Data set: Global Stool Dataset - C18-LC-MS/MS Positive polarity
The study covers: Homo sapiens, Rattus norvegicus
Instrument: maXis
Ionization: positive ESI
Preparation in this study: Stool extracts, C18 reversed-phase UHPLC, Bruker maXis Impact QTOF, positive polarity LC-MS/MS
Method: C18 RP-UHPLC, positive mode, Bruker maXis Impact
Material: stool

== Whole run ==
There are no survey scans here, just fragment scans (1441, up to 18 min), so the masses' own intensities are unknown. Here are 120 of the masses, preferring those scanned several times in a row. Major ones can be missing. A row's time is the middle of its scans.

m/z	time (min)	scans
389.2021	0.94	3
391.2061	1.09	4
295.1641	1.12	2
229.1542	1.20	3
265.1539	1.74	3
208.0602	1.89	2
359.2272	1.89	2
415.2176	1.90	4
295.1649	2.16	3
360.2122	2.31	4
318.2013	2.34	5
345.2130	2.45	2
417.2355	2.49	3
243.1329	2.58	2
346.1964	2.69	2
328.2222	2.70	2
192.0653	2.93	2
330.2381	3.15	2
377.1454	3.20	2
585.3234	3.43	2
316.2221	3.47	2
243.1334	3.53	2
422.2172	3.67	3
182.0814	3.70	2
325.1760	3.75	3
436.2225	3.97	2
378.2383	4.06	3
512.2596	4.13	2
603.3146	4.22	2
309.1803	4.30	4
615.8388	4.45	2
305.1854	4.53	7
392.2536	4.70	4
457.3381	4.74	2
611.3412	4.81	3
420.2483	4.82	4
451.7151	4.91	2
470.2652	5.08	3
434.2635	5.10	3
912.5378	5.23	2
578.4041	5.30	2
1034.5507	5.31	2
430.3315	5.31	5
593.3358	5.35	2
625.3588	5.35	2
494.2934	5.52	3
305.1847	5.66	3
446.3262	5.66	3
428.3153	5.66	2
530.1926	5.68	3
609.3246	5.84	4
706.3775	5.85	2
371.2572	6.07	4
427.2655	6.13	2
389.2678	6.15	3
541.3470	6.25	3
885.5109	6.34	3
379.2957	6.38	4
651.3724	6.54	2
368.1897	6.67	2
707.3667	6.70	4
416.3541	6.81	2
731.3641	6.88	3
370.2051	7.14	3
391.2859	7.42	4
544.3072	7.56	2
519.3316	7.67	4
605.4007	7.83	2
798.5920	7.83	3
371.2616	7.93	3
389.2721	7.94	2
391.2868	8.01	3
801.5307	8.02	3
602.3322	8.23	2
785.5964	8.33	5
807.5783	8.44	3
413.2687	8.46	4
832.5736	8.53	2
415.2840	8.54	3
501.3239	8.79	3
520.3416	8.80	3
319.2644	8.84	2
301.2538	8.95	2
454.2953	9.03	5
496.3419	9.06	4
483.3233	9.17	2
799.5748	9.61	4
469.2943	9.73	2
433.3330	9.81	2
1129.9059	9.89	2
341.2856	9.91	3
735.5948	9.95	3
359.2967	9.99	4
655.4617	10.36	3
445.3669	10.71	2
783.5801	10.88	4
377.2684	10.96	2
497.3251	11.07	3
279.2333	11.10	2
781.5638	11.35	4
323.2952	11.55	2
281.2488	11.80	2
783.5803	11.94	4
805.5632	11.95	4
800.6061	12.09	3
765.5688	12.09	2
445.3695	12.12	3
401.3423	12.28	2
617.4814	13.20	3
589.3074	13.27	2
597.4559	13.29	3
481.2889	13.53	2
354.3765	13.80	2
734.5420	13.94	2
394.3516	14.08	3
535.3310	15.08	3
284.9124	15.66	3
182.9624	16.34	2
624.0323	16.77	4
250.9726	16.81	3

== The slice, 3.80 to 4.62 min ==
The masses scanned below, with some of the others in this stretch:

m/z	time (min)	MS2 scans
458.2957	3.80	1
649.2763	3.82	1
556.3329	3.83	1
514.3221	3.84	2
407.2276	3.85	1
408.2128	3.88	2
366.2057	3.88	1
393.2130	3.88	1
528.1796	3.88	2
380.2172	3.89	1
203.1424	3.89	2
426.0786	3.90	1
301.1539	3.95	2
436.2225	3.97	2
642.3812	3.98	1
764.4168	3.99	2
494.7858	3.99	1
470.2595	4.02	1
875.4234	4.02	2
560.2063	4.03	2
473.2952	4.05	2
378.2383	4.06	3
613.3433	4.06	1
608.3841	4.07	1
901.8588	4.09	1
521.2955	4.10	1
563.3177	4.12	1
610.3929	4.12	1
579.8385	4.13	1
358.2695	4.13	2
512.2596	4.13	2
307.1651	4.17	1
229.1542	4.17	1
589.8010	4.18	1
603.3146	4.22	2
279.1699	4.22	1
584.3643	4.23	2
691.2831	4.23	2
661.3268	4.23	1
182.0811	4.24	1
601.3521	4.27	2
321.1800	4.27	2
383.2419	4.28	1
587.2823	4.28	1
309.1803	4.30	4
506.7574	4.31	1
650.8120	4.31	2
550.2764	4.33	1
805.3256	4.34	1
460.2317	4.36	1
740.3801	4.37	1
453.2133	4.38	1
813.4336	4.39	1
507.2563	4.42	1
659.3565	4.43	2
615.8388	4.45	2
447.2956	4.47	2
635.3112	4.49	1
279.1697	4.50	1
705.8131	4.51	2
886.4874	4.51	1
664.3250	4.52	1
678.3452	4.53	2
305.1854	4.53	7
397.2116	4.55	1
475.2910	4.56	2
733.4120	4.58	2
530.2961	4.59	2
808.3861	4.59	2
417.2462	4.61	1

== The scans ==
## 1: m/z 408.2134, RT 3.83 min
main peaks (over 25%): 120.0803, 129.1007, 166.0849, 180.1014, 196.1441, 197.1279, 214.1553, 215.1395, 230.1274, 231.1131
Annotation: Likely formula C20H29N3O6 ([M+H]+, ion C20H30N3O6+). Confidence 0.80.
Peaks: 231.1131 = C13H15N2O2+; 230.1274 = C13H16N3O+; 215.1395 = C10H19N2O3+; 214.1553 = C10H20N3O2+; 197.1279 = C10H17N2O2+; 196.1441 = C10H18N3O+; 180.1014 = C10H14NO2+; 166.0849 = C9H12NO2+; 129.1007 = C6H13N2O+; 120.0803 = C8H10N+
Possible structures for C20H29N3O6 [M+H]+ (probability): Glu-Leu-Phe, CC(C)CC(NC(=O)C(N)CCC(=O)O)C(=O)NC(Cc1ccccc1)C(=O)O 25%; Glu-Ile-Phe, CCC(C)C(NC(=O)C(N)CCC(=O)O)C(=O)NC(Cc1ccccc1)C(=O)O 12%; something else 63%

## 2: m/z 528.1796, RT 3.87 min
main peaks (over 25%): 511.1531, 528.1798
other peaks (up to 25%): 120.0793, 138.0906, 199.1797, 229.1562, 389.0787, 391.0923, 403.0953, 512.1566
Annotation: Precursor loses NH3 to 511.1531. Tentative formulas, best first: C29H26N3O7+, score 0.49; C26H30N3O7S+, score 0.20; C24H31N3NaO7S+, score 0.17.

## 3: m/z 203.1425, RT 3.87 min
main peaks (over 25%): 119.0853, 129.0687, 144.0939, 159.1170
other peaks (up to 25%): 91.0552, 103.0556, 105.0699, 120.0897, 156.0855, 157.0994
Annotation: Best ion formula, uncertain: C14H19O+. Confidence 0.84.
Peaks: 159.1170 = C12H15+ loss of C2H4O; 129.0687 = C10H9+ loss of C4H10O; 119.0853 = C9H11+ loss of C5H8O; 105.0699 = C8H9+ loss of C6H10O; 103.0556 = C8H7+; 91.0552 = C7H7+
Possible structures for C14H18O [M+H]+ (probability): Jasminaldehyde, CCCCCC(C=O)=Cc1ccccc1 34%; 3-cyclopropyl-3-(2,4-dimethylphenyl)propanal, Cc1ccc(C(CC=O)C2CC2)c(C)c1 4%; something else 62%

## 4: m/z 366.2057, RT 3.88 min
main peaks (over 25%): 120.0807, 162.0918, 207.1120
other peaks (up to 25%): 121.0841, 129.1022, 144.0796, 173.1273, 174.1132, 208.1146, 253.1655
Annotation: Likely formula C18H27N3O5 ([M+H]+, ion C18H28N3O5+). Confidence 0.95.
Peaks: 207.1120 = C11H15N2O2+; 174.1132 = C8H16NO3+; 173.1273 = C8H17N2O2+; 162.0918 = C10H12NO+; 144.0796 = C10H10N+; 129.1022 = C6H13N2O+; 120.0807 = C8H10N+
Possible structures for C18H27N3O5 [M+H]+ (probability): Ser-Phe-Leu, CC(C)CC(NC(=O)C(Cc1ccccc1)NC(=O)C(N)CO)C(=O)O 23%; Ser-Phe-Ile, CCC(C)C(NC(=O)C(Cc1ccccc1)NC(=O)C(N)CO)C(=O)O 15%; something else 62%

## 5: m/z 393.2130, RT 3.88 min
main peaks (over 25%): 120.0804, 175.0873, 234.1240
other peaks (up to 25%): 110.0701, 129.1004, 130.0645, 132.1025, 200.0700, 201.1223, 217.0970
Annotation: Likely formula C19H28N4O5 ([M+H]+, ion C19H29N4O5+). Confidence 0.94. Likely class: Polypeptides.
Peaks: 234.1240 = C12H16N3O2+; 217.0970 = C12H13N2O2+; 201.1223 = C9H17N2O3+; 200.0700 = C12H10NO2+; 175.0873 = C10H11N2O+; 132.1025 = C6H14NO2+; 130.0645 = C9H8N+; 120.0804 = C8H10N+; 110.0701 = C5H8N3+

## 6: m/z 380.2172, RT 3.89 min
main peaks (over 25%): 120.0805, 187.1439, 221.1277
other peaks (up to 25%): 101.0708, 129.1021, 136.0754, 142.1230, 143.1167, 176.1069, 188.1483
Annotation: Tentatively Thr-Leu-Phe, CC(C)CC(NC(=O)C(N)C(C)O)C(=O)NC(Cc1ccccc1)C(=O)O or a related isomer (C19H29N3O5, [M+H]+). Confidence 0.52. Likely class: Polypeptides.
Peaks: 221.1277 = C12H17N2O2+; 187.1439 = C9H19N2O2+; 176.1069 = C11H14NO+; 143.1167 = C7H15N2O+; 142.1230 = C8H16NO+; 136.0754 = C8H10NO+; 129.1021 = C6H13N2O+; 120.0805 = C8H10N+; 101.0708 = C4H9N2O+
Possible structures for C19H29N3O5 [M+H]+ (probability): Thr-Leu-Phe, CC(C)CC(NC(=O)C(N)C(C)O)C(=O)NC(Cc1ccccc1)C(=O)O 9%; Thr-Phe-Leu, CC(C)CC(NC(=O)C(Cc1ccccc1)NC(=O)C(N)C(C)O)C(=O)O 6%; Thr-Phe-Ile, CCC(C)C(NC(=O)C(Cc1ccccc1)NC(=O)C(N)C(C)O)C(=O)O 4%; Thr-Ile-Phe, CCC(C)C(NC(=O)C(N)C(C)O)C(=O)NC(Cc1ccccc1)C(=O)O 4%; something else 77%

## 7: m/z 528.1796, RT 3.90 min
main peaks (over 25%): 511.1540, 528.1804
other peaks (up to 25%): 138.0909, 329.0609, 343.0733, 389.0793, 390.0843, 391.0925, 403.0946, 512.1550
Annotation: Precursor loses NH3 to 511.1540.

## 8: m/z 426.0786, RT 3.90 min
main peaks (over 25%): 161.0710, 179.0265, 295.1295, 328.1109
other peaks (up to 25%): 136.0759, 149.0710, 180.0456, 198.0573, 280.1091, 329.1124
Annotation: Likely formula C17H19N3O6S2 ([M+H]+, ion C17H20N3O6S2+). Confidence 0.92. Likely class: Benzimidazoles.
Peaks: 328.1109 = C17H18N3O2S+ loss of H2O4S; 295.1295 = C14H19N2O5+; 179.0265 = C8H7N2OS+; 161.0710 = C9H9N2O+; 149.0710 = C8H9N2O+; 136.0759 = C8H10NO+

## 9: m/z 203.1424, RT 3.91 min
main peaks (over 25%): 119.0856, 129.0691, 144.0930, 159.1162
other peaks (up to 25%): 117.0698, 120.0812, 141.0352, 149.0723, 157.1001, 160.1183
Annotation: Precursor loses C2H6O to 157.1001. Tentative formulas, best first: C14H19O+, score 0.47.

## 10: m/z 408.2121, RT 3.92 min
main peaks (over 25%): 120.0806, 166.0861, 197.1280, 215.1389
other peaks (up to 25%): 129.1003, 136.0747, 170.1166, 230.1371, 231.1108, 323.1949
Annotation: Tentatively Glu-Leu-Phe, CC(C)CC(NC(=O)C(N)CCC(=O)O)C(=O)NC(Cc1ccccc1)C(=O)O or a related isomer (C20H29N3O6, [M+H]+). Confidence 0.52. Likely class: Polypeptides.
Peaks: 323.1949 = C17H27N2O4+ loss of C3H3NO2; 230.1371 = C11H20NO4+; 215.1389 = C10H19N2O3+; 197.1280 = C10H17N2O2+; 170.1166 = C9H16NO2+; 166.0861 = C9H12NO2+; 136.0747 = C8H10NO+; 120.0806 = C8H10N+
Possible structures for C20H29N3O6 [M+H]+ (probability): Glu-Leu-Phe, CC(C)CC(NC(=O)C(N)CCC(=O)O)C(=O)NC(Cc1ccccc1)C(=O)O 27%; something else 73%

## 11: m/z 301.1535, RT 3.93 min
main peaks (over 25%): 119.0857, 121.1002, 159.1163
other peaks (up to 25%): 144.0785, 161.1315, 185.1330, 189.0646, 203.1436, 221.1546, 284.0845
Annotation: Best ion formula, uncertain: C17H21N2O3+. This scan alone may not settle the call. Confidence 0.64.
Peaks: 203.1436 = C14H19O+ loss of C3H2N2O2; 189.0646 = C10H9N2O2+; 185.1330 = C14H17+; 161.1315 = C12H17+; 159.1163 = C12H15+; 121.1002 = C9H13+; 119.0857 = C9H11+

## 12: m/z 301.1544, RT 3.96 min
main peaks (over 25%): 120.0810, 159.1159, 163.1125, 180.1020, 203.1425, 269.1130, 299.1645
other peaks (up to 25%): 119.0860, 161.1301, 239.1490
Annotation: Best ion formula, uncertain: C17H21N2O3+. This scan alone may not settle the call. Confidence 0.69.
Peaks: 203.1425 = C14H19O+ loss of C3H2N2O2; 180.1020 = C10H14NO2+; 163.1125 = C11H15O+; 159.1159 = C12H15+; 120.0810 = C8H10N+; 119.0860 = C9H11+

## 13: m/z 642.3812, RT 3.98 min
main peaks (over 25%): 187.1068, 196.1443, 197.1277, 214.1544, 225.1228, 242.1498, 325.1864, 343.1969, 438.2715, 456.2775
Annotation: Likely formula C29H51N7O9 ([M+H]+, ion C29H52N7O9+). Confidence 0.93.
Peaks: 242.1498 = C11H20N3O3+; 225.1228 = C11H17N2O3+; 214.1544 = C10H20N3O2+; 197.1277 = C10H17N2O2+; 196.1443 = C10H18N3O+

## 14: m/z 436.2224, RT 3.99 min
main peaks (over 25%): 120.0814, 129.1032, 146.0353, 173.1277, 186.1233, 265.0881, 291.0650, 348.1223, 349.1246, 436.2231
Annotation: Likely formula C25H29N3O4 ([M+H]+, ion C25H30N3O4+). This scan alone may not settle the call. Confidence 0.75.
Peaks: 436.2231 = precursor; 348.1223 = C21H18NO4+ loss of C4H12N2; 291.0650 = C18H11O4+; 265.0881 = C17H13O3+; 186.1233 = C8H16N3O2+; 173.1277 = C8H17N2O2+; 146.0353 = C7H4N3O+; 129.1032 = C6H13N2O+; 120.0814 = C8H10N+
Possible structures for C25H29N3O4 [M+H]+ (probability): Cadabicine, O=C1C=Cc2ccc(O)c(c2)Oc2ccc(cc2)C=CC(=O)NCCCNCCCCN1 13%; O=C1C=Cc2ccc(cc2)Oc2cc(ccc2O)C=CC(=O)NCCCNCCCCN1 (in silico) 6%; something else 81%

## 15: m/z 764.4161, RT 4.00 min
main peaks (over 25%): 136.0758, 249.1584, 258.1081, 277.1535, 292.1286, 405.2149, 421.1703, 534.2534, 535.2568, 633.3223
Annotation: Likely formula C36H57N7O11 ([M+H]+, ion C36H58N7O11+). Confidence 0.96. Likely class: Carboxylic acids and derivatives.
Peaks: 136.0758 = C8H10NO+

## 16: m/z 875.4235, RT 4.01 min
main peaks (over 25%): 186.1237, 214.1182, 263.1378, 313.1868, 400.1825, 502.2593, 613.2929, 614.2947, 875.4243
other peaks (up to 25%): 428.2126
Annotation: Best ion formula, uncertain: C39H59N10O13+. Confidence 0.58.
Peaks: 875.4243 = precursor; 186.1237 = C8H16N3O2+

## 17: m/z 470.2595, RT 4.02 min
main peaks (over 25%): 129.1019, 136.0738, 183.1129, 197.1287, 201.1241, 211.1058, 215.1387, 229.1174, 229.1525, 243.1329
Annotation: Likely formula C21H35N5O7 ([M+H]+, ion C21H36N5O7+). This scan alone may not settle the call. Confidence 0.77.
Peaks: 215.1387 = C10H19N2O3+; 201.1241 = C9H17N2O3+; 197.1287 = C10H17N2O2+; 183.1129 = C9H15N2O2+; 129.1019 = C6H13N2O+
Possible structures for C21H35N5O7 [M+H]+ (probability): CC(C)CC(NC(=O)C(CCC(N)=O)NC(=O)C(NC(=O)C1CCC(=O)N1)C(C)C)C(=O)O (in silico) 6%; CCC(C)C(NC(=O)C(CCC(N)=O)NC(=O)C(NC(=O)C1CCC(=O)N1)C(C)C)C(=O)O (in silico) 5%; something else 89%

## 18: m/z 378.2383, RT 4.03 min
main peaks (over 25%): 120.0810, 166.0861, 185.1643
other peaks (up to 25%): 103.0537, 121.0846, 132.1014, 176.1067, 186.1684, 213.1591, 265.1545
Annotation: Likely formula C20H31N3O4 ([M+H]+, ion C20H32N3O4+). This scan alone may not settle the call. Confidence 0.82.
Peaks: 265.1545 = C14H21N2O3+; 213.1591 = C11H21N2O2+; 185.1643 = C10H21N2O+; 176.1067 = C11H14NO+; 166.0861 = C9H12NO2+; 132.1014 = C6H14NO2+; 120.0810 = C8H10N+; 103.0537 = C8H7+
Possible structures for C20H31N3O4 [M+H]+ (probability): Val-Phe-Ile, CCC(C)C(NC(=O)C(Cc1ccccc1)NC(=O)C(N)C(C)C)C(=O)O 7%; Phe-Val-Ile, CCC(C)C(NC(=O)C(NC(=O)C(N)Cc1ccccc1)C(C)C)C(=O)O 3%; Val-Phe-Leu, CC(C)CC(NC(=O)C(Cc1ccccc1)NC(=O)C(N)C(C)C)C(=O)O 3%; something else 87%

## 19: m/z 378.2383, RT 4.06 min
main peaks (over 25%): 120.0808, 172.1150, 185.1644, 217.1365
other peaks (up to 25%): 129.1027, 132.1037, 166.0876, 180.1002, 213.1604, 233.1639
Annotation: Tentatively Val-Leu-Phe, CC(C)CC(NC(=O)C(N)C(C)C)C(=O)NC(Cc1ccccc1)C(=O)O or a related isomer (C20H31N3O4, [M+H]+). Confidence 0.50. Likely class: Polypeptides.
Peaks: 233.1639 = C14H21N2O+; 217.1365 = C13H17N2O+; 213.1604 = C11H21N2O2+; 185.1644 = C10H21N2O+; 180.1002 = C5H14N3O4+; 166.0876 = C9H12NO2+; 132.1037 = C6H14NO2+; 129.1027 = C6H13N2O+; 120.0808 = C8H10N+

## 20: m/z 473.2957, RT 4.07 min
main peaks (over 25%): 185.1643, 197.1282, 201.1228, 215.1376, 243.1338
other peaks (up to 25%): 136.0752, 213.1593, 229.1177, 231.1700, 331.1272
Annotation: Best ion formula, uncertain: C22H41N4O7+. The call may need more than this one scan. Confidence 0.66.
Peaks: 331.1272 = C12H19N4O7+; 243.1338 = C11H19N2O4+; 231.1700 = C11H23N2O3+; 229.1177 = C10H17N2O4+; 215.1376 = C10H19N2O3+; 213.1593 = C11H21N2O2+; 201.1228 = C9H17N2O3+; 197.1282 = C10H17N2O2+; 185.1643 = C10H21N2O+; 136.0752 = C8H10NO+

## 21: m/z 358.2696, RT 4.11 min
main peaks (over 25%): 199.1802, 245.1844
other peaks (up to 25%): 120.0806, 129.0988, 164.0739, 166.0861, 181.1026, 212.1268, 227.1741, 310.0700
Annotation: Likely formula C18H35N3O4 ([M+H]+, ion C18H36N3O4+). This scan alone may not settle the call. Confidence 0.71.
Peaks: 245.1844 = C12H25N2O3+; 227.1741 = C12H23N2O2+; 212.1268 = C11H18NO3+; 199.1802 = C11H23N2O+; 181.1026 = C14H13+; 166.0861 = C9H12NO2+; 120.0806 = C8H10N+
Possible structures for C18H35N3O4 [M+H]+ (probability): Leu-leu-leu, CC(C)CC(N)C(=O)NC(CC(C)C)C(=O)NC(CC(C)C)C(=O)O 18%; Leu-Ile-Ile, CCC(C)C(NC(=O)C(NC(=O)C(N)CC(C)C)C(C)CC)C(=O)O 13%; Ile-Ile-Ile, CCC(C)C(N)C(=O)NC(C(=O)NC(C(=O)O)C(C)CC)C(C)CC 8%; Leu-Leu-Ile, CCC(C)C(NC(=O)C(CC(C)C)NC(=O)C(N)CC(C)C)C(=O)O 6%; Ile-Leu-Leu, CCC(C)C(N)C(=O)NC(CC(C)C)C(=O)NC(CC(C)C)C(=O)O 3%; something else 52%

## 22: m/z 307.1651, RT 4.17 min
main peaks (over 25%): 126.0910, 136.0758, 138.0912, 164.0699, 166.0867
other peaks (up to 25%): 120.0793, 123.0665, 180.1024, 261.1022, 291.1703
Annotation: Composition C16H23N2O4+; not identified further. Confidence 0.98.
Peaks: 180.1024 = C10H14NO2+; 166.0867 = C9H12NO2+; 164.0699 = C9H10NO2+; 138.0912 = C8H12NO+; 136.0758 = C8H10NO+; 126.0910 = C7H12NO+; 123.0665 = C4H11O4+; 120.0793 = C8H10N+

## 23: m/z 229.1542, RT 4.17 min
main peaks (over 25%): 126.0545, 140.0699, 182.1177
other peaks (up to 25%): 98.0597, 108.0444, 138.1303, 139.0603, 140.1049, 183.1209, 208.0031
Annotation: Tentative formulas, best first: C11H21N2O3+, score 0.12.

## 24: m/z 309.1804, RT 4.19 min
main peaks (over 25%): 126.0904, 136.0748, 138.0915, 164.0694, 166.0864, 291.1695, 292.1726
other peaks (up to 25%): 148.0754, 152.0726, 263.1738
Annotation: Best ion formula, uncertain: C16H25N2O4+. Confidence 0.54.
Peaks: 291.1695 = C16H23N2O3+ loss of H2O; 263.1738 = C15H23N2O2+ loss of CH2O2; 166.0864 = C9H12NO2+; 164.0694 = C9H10NO2+; 152.0726 = C8H10NO2+; 148.0754 = C9H10NO+; 138.0915 = C8H12NO+; 136.0748 = C8H10NO+; 126.0904 = C7H12NO+

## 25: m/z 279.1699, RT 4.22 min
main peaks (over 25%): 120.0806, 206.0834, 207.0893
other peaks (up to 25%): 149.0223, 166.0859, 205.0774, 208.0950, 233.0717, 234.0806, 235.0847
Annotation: Best ion formula, uncertain: C15H23N2O3+. This scan alone may not settle the call. Confidence 0.80.
Peaks: 206.0834 = C11H12NO3+ loss of C4H11N; 166.0859 = C9H12NO2+; 149.0223 = C8H5O3+; 120.0806 = C8H10N+

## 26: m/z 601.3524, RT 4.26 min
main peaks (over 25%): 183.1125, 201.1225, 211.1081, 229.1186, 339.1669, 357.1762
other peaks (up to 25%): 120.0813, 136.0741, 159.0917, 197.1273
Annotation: Likely formula C27H48N6O9 ([M+H]+, ion C27H49N6O9+). Confidence 0.88. Likely class: Carboxylic acids and derivatives.
Peaks: 211.1081 = C10H15N2O3+; 183.1125 = C9H15N2O2+; 159.0917 = C10H11N2+; 120.0813 = C8H10N+

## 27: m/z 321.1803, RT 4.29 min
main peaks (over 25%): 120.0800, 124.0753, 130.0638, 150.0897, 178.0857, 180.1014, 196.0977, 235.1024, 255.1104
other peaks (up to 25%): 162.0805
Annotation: Best ion formula, uncertain: C17H25N2O4+. The call may need more than this one scan. Confidence 0.65.
Peaks: 196.0977 = C10H14NO3+; 180.1014 = C10H14NO2+; 178.0857 = C10H12NO2+; 130.0638 = C9H8N+; 124.0753 = C7H10NO+; 120.0800 = C8H10N+

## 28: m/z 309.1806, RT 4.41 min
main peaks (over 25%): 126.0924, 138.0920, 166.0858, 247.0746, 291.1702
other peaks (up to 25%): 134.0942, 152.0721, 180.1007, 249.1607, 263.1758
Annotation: Best ion formula, uncertain: C16H25N2O4+. This scan alone may not settle the call. Confidence 0.75.
Peaks: 291.1702 = C16H23N2O3+ loss of H2O; 263.1758 = C15H23N2O2+ loss of CH2O2; 249.1607 = C14H21N2O2+ loss of C2H4O2; 180.1007 = C10H14NO2+; 166.0858 = C9H12NO2+; 152.0721 = C8H10NO2+; 138.0920 = C8H12NO+; 126.0924 = C7H12NO+

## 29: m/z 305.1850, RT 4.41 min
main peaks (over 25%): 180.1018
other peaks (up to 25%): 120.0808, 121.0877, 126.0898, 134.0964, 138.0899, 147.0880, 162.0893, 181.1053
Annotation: Best ion formula, uncertain: C17H25N2O3+. This scan alone may not settle the call. Confidence 0.58.
Peaks: 180.1018 = C10H14NO2+; 138.0899 = C8H12NO+; 134.0964 = C9H12N+; 126.0898 = C7H12NO+; 121.0877 = C5H13O3+; 120.0808 = C8H10N+

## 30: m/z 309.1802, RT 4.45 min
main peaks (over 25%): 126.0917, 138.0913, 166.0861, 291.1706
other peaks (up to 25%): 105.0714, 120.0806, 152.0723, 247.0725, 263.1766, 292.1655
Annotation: Best ion formula, uncertain: C16H25N2O4+. This scan alone may not settle the call. Confidence 0.72.
Peaks: 291.1706 = C16H23N2O3+ loss of H2O; 263.1766 = C15H23N2O2+ loss of CH2O2; 166.0861 = C9H12NO2+; 152.0723 = C8H10NO2+; 138.0913 = C8H12NO+; 126.0917 = C7H12NO+; 120.0806 = C8H10N+; 105.0714 = C8H9+

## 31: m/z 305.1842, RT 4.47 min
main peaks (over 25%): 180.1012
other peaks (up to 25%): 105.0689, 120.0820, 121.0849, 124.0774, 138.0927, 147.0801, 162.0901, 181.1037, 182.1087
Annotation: Best ion formula, uncertain: C17H25N2O3+. This scan alone may not settle the call. Confidence 0.73.
Peaks: 180.1012 = C10H14NO2+; 162.0901 = C10H12NO+; 147.0801 = C10H11O+; 138.0927 = C8H12NO+; 124.0774 = C7H10NO+; 121.0849 = C5H13O3+; 120.0820 = C8H10N+; 105.0689 = C8H9+

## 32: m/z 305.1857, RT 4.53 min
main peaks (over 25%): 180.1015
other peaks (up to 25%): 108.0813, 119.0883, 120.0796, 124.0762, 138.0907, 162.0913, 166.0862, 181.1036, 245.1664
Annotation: Composition C17H25N2O3+; not identified further. This scan alone may not settle the call. Confidence 0.93.
Peaks: 245.1664 = C15H21N2O+ loss of C2H4O2; 180.1015 = C10H14NO2+; 166.0862 = C9H12NO2+; 162.0913 = C10H12NO+; 138.0907 = C8H12NO+; 124.0762 = C7H10NO+; 120.0796 = C8H10N+; 108.0813 = C7H10N+

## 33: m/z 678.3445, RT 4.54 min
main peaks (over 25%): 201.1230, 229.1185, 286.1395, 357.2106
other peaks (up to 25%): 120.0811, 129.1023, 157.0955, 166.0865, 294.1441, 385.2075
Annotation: Likely formula C31H47N7O10 ([M+H]+, ion C31H48N7O10+). Confidence 0.93.
Peaks: 201.1230 = C9H17N2O3+; 166.0865 = C9H12NO2+; 129.1023 = C6H13N2O+; 120.0811 = C8H10N+
Possible structures for C31H47N7O10 [M+H]+ (probability): CC(C)CC(N)C(=O)NC(CC(=O)O)C(=O)NCC(=O)NC(C(=O)NC(C)C(=O)NCC(=O)NC(Cc1ccccc1)C(=O)O)C(C)C (in silico) 10%; something else 90%

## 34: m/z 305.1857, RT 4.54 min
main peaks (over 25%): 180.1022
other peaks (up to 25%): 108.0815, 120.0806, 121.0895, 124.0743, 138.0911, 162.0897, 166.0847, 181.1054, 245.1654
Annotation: Composition C17H25N2O3+; not identified further. This scan alone may not settle the call. Confidence 0.95.
Peaks: 245.1654 = C15H21N2O+ loss of C2H4O2; 180.1022 = C10H14NO2+; 138.0911 = C8H12NO+; 124.0743 = C7H10NO+; 120.0806 = C8H10N+; 108.0815 = C7H10N+

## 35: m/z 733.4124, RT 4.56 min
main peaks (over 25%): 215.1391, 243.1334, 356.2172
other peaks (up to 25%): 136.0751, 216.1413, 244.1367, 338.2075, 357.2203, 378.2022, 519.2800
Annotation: Likely formula C36H56N6O10 ([M+H]+, ion C36H57N6O10+). Confidence 0.88. Likely class: Polypeptides.
Peaks: 215.1391 = C10H19N2O3+; 136.0751 = C8H10NO+

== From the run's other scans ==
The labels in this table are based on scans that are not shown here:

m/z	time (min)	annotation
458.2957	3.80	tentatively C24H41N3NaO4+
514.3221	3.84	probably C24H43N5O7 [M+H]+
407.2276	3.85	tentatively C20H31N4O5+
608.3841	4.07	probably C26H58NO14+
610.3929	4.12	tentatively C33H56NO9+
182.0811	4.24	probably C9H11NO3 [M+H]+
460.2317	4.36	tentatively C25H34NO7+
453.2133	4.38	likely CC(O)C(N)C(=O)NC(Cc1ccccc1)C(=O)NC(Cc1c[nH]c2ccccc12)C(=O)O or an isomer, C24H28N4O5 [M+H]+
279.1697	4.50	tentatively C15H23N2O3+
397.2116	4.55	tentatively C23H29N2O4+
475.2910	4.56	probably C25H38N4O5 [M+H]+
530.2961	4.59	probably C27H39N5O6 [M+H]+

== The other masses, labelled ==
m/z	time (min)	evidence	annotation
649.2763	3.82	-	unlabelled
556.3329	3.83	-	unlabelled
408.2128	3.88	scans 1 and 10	tentatively Glu-Leu-Phe or an isomer, C20H29N3O6 [M+H]+
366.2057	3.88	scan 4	probably C18H27N3O5 [M+H]+
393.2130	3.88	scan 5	probably C19H28N4O5 [M+H]+
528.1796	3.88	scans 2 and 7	unlabelled
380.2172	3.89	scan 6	tentatively Thr-Leu-Phe or an isomer, C19H29N3O5 [M+H]+
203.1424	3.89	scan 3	tentatively C14H19O+
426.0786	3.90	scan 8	probably C17H19N3O6S2 [M+H]+
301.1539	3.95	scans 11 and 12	tentatively C17H21N2O3+
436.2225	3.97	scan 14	probably C25H29N3O4 [M+H]+
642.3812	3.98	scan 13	probably C29H51N7O9 [M+H]+
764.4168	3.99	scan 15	probably C36H57N7O11 [M+H]+
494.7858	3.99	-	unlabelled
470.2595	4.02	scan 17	probably C21H35N5O7 [M+H]+
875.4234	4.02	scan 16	tentatively C39H59N10O13+
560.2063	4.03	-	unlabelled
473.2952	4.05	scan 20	tentatively C22H41N4O7+
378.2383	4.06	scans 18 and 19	tentatively Val-Leu-Phe or an isomer, C20H31N3O4 [M+H]+
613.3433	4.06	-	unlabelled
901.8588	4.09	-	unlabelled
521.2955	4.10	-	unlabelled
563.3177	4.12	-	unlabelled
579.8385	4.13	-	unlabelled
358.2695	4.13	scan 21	probably C18H35N3O4 [M+H]+
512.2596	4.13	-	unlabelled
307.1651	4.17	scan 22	C16H23N2O4+
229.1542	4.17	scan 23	unlabelled
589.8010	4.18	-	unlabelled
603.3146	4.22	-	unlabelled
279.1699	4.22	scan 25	tentatively C15H23N2O3+
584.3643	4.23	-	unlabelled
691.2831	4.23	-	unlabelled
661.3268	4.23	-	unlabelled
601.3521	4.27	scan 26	probably C27H48N6O9 [M+H]+
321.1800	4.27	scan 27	tentatively C17H25N2O4+
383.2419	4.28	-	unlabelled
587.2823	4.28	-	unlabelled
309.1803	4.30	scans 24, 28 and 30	tentatively C16H25N2O4+
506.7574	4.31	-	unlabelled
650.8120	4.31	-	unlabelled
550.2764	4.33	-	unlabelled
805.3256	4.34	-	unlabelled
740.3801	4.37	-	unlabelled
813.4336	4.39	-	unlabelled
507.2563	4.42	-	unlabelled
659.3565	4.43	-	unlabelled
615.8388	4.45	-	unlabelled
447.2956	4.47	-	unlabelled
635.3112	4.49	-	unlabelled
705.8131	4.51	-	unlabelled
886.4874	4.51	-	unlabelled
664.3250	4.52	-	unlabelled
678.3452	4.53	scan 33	probably C31H47N7O10 [M+H]+
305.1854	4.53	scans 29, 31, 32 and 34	tentatively C17H25N2O3+
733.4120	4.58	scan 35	probably C36H56N6O10 [M+H]+
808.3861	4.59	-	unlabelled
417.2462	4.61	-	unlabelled